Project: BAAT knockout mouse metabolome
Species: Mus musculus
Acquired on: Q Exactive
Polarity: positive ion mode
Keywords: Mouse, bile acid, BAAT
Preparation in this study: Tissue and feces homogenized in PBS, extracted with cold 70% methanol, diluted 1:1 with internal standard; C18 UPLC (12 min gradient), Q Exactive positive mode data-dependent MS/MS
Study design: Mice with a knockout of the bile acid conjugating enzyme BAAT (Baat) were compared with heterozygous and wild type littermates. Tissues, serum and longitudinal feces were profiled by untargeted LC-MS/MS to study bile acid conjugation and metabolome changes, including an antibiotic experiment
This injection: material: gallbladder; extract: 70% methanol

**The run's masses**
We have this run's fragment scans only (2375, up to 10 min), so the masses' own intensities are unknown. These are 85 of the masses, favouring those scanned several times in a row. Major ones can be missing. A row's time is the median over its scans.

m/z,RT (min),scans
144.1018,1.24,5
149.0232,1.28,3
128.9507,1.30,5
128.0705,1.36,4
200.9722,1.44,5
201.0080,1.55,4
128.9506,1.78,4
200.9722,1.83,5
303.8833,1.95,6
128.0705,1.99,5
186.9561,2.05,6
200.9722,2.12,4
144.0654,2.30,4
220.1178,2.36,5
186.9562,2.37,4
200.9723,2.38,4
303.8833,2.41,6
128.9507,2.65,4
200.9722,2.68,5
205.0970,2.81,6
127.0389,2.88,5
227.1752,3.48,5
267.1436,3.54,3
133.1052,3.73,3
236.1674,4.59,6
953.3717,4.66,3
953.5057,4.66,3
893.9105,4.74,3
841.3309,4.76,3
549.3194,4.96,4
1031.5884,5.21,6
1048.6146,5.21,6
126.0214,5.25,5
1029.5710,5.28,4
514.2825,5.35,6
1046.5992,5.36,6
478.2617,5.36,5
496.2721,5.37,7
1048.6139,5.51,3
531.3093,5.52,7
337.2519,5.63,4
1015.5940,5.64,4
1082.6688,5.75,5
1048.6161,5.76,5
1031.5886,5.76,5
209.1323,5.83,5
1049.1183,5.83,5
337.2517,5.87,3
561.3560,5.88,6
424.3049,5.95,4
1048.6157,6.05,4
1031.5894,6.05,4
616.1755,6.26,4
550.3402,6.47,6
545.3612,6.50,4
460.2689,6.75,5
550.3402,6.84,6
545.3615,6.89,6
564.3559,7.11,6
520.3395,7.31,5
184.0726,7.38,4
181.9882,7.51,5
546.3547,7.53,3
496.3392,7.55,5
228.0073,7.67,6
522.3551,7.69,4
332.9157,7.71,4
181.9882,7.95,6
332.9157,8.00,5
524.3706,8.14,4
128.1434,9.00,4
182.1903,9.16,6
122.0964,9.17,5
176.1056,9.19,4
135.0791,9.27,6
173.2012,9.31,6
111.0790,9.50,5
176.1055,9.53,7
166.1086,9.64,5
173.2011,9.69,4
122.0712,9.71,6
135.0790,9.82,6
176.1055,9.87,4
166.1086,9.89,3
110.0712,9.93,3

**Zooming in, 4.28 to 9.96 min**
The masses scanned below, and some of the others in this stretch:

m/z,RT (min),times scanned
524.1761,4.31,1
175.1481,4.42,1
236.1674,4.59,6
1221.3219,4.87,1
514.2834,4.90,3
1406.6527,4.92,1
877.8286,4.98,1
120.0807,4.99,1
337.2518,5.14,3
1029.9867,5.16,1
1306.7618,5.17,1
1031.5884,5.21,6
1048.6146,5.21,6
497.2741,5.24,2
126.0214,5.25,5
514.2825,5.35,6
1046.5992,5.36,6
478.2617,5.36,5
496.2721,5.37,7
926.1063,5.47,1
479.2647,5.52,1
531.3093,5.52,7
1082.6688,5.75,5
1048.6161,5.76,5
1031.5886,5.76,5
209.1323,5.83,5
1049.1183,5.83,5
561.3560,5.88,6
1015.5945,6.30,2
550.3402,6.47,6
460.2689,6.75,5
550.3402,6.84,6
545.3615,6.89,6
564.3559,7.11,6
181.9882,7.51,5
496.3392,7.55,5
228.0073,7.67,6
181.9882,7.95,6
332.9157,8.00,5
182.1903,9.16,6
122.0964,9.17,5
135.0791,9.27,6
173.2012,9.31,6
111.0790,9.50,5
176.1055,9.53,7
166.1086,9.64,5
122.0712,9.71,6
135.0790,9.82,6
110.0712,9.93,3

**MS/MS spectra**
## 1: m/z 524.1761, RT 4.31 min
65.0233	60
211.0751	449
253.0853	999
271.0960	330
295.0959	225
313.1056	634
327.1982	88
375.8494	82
Ion formula probably C24H30NO12+.
Annotated peaks: 65.0233 = CH5O3+ | 211.0751 = C14H11O2+ | 253.0853 = C16H13O3+ | 271.0960 = C16H15O4+ | 295.0959 = C18H15O4+

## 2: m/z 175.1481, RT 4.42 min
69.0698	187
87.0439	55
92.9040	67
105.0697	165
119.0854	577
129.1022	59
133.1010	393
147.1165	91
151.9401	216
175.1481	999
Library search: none. No formula scored well. Losses from the precursor: C2H4 to 147.1165, C3H6 to 133.1010, C4H8 to 119.0854. Small ions: 147.1165 C11H15+, 133.1010 C10H13+, 119.0854 C9H11+, 105.0697 C8H9+, 69.0698 C5H9+.

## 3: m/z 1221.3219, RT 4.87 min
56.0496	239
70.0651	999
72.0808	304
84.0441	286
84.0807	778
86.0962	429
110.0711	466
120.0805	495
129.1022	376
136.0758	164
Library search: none. No formula scored well. Small ions: 136.0758 C8H10NO+, 129.1022 C6H13N2O+, 120.0805 C8H10N+, 110.0711 C5H8N3+, 86.0962 C5H12N+, 84.0807 C5H10N+, 84.0441 C4H6NO+, 72.0808 C4H10N+, 70.0651 C4H8N+, 56.0496 C3H6N+. Commonly read as 136.0758 (tyrosine immonium), 120.0805 (phenylalanine immonium), 110.0711 (histidine immonium), though other structures fit.

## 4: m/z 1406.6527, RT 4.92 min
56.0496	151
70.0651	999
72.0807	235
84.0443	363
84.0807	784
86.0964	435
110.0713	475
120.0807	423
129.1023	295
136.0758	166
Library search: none. No formula scored well. Small ions: 136.0758 C8H10NO+, 129.1023 C6H13N2O+, 120.0807 C8H10N+, 110.0713 C5H8N3+, 86.0964 C5H12N+, 84.0807 C5H10N+, 84.0443 C4H6NO+, 72.0807 C4H10N+, 70.0651 C4H8N+, 56.0496 C3H6N+. Commonly read as 136.0758 (tyrosine immonium), 120.0807 (phenylalanine immonium), 110.0713 (histidine immonium), though other structures fit.

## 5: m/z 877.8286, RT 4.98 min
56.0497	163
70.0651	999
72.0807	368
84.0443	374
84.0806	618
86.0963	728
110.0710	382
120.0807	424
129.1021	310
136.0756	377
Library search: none. No formula scored well. Small ions: 136.0756 C8H10NO+, 129.1021 C6H13N2O+, 120.0807 C8H10N+, 110.0710 C5H8N3+, 86.0963 C5H12N+, 84.0806 C5H10N+, 84.0443 C4H6NO+, 72.0807 C4H10N+, 70.0651 C4H8N+, 56.0497 C3H6N+. Commonly read as 136.0756 (tyrosine immonium), 120.0807 (phenylalanine immonium), 110.0710 (histidine immonium), though other structures fit.

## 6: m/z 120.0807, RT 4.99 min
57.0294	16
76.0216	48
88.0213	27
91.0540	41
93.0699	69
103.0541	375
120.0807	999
Ion formula C8H10N+; adduct and structure open. May be an in-source fragment.
Annotated peaks: 91.0540 = C7H7+ loss of CH3N | 93.0699 = C7H9+ loss of HCN | 103.0541 = C8H7+ loss of NH3 | 120.0807 = precursor

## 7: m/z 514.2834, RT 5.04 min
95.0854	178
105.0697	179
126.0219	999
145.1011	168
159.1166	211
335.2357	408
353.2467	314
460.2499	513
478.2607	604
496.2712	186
Likely formula C26H43NO7S ([M+H]+, ion C26H44NO7S+). Class: Steroids and steroid derivatives.
Candidates for C26H43NO7S [M+H]+, with the chance of each: 0.07 7-oxo-taurodeoxycholate, CC(CCC(=O)NCCS(=O)(=O)O)C1CCC2C3C(=O)CC4CC(O)CCC4(C)C3CC(O)C12C | 0.06 CC(CCC(=O)NCCS(=O)(=O)O)C1CCC2C3C(=O)C(O)C4CC(O)CCC4(C)C3CCC12C (in silico) | 0.87 not listed
Annotated peaks: 95.0854 = C7H11+ | 105.0697 = C8H9+ | 126.0219 = C2H8NO3S+ | 145.1011 = C11H13+ | 159.1166 = C12H15+ | 335.2357 = C24H31O+ | 353.2467 = C24H33O2+ | 460.2499 = C26H38NO4S+ loss of 3 H2O | 478.2607 = C26H40NO5S+ loss of 2 H2O | 496.2712 = C26H42NO6S+ loss of H2O

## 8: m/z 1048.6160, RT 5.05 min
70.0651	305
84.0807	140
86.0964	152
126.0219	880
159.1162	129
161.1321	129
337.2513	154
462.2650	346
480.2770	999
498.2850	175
Ion formula C52H94N3O14S2+; adduct and structure open. This ion alone may not settle the call.
Annotated peaks: 70.0651 = C4H8N+ | 84.0807 = C5H10N+ | 86.0964 = C5H12N+ | 126.0219 = C2H8NO3S+ | 159.1162 = C12H15+ | 161.1321 = C12H17+ | 462.2650 = C17H40N3O11+ | 480.2770 = C26H42NO5S+

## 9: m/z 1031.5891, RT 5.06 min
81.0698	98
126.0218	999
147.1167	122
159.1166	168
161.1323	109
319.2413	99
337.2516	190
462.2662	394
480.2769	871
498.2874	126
Ion formula C52H91N2O14S2+; adduct and structure open. Class: Steroids and steroid derivatives.
Annotated peaks: 81.0698 = C6H9+ | 126.0218 = C2H8NO3S+ | 147.1167 = C11H15+ | 159.1166 = C12H15+ | 161.1323 = C12H17+ | 462.2662 = C26H40NO4S+ | 480.2769 = C26H42NO5S+ | 498.2874 = C26H44NO6S+

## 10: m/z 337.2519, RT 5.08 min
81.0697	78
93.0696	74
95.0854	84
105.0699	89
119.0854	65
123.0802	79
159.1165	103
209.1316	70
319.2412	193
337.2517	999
Ion formula probably C24H33O+.
Annotated peaks: 81.0697 = C6H9+ | 93.0696 = C7H9+ | 95.0854 = C7H11+ | 105.0699 = C8H9+ | 119.0854 = C9H11+ | 123.0802 = C8H11O+ | 159.1165 = C12H15+ | 209.1316 = C16H17+ | 319.2412 = C24H31+ loss of H2O | 337.2517 = precursor

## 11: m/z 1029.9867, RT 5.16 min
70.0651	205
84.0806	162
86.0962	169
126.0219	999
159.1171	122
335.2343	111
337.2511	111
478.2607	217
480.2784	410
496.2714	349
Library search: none. No formula scored well. Small ions: 159.1171 C12H15+, 86.0962 C5H12N+, 84.0806 C5H10N+, 70.0651 C4H8N+. Commonly read as 86.0962 (leucine or isoleucine immonium), 84.0806 (lysine or pipecolate immonium), 70.0651 (proline immonium), though other structures fit.

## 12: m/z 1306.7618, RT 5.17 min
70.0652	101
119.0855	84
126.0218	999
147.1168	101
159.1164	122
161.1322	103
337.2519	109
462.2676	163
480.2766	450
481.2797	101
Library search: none. No formula scored well. Small ions: 161.1322 C12H17+, 159.1164 C12H15+, 147.1168 C11H15+, 119.0855 C9H11+, 70.0652 C4H8N+.

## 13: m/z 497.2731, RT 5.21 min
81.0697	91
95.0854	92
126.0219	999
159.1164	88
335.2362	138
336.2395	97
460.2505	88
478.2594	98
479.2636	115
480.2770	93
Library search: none. No formula scored well. Losses from the precursor: H2O to 479.2636. Small ions: 159.1164 C12H15+, 95.0854 C7H11+, 81.0697 C6H9+.

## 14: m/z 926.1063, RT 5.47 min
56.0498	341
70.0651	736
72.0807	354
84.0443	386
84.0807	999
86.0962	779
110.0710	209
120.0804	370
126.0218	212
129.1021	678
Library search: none. No formula scored well. Small ions: 129.1021 C6H13N2O+, 120.0804 C8H10N+, 110.0710 C5H8N3+, 86.0962 C5H12N+, 84.0807 C5H10N+, 84.0443 C4H6NO+, 72.0807 C4H10N+, 70.0651 C4H8N+, 56.0498 C3H6N+. Commonly read as 120.0804 (phenylalanine immonium), 110.0710 (histidine immonium), 86.0962 (leucine or isoleucine immonium), though other structures fit.

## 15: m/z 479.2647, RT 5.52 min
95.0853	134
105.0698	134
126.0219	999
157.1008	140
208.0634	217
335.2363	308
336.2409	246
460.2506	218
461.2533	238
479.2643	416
Ion formula probably C26H40NO5S+. Class: Steroids and steroid derivatives. What was isolated is the M+1 isotope of that ion.

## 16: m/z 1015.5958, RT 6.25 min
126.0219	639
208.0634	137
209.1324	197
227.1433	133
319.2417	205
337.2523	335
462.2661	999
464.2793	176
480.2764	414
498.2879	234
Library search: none. No formula scored well.

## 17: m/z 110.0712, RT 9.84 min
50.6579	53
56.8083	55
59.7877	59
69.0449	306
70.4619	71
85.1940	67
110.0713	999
Ion formula C5H8N3+; adduct and structure open. A better scan would help confirm this.
Annotated peaks: 69.0449 = C3H5N2+ loss of C2H3N | 110.0713 = precursor

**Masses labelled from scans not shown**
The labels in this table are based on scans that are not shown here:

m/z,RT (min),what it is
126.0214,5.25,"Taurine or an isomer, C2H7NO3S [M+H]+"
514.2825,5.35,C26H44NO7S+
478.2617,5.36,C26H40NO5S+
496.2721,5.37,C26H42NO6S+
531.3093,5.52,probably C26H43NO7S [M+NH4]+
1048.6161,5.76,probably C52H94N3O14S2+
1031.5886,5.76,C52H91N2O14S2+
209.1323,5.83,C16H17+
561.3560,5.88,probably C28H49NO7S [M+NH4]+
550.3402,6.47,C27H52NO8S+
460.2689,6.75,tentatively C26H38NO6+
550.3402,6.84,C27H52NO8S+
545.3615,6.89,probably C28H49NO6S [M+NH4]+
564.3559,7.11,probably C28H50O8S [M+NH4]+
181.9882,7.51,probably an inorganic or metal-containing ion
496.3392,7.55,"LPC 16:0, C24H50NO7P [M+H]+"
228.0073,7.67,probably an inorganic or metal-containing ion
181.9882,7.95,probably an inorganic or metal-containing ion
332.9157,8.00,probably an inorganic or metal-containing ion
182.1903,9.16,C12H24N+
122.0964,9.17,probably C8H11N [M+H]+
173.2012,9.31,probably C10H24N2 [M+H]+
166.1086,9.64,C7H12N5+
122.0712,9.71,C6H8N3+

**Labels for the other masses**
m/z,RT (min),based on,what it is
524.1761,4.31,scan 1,tentatively C24H30NO12+
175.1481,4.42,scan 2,unlabelled
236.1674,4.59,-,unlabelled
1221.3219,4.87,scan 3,unlabelled
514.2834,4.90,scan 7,probably C26H43NO7S [M+H]+
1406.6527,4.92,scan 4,unlabelled
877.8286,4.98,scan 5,unlabelled
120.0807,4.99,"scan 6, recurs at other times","C8H10N+ (perhaps background, or a peak's tail)"
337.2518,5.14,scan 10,tentatively C24H33O+
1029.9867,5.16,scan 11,unlabelled
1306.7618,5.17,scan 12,unlabelled
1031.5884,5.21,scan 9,C52H91N2O14S2+
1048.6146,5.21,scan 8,probably C52H94N3O14S2+
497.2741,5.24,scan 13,unlabelled
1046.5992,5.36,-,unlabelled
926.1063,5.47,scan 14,unlabelled
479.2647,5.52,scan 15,perhaps an isotope peak of C26H40NO5S+
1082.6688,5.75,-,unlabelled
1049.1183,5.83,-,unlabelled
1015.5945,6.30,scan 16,unlabelled
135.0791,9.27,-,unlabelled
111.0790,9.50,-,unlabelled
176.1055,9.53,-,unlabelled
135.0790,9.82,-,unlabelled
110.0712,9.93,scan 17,probably C5H8N3+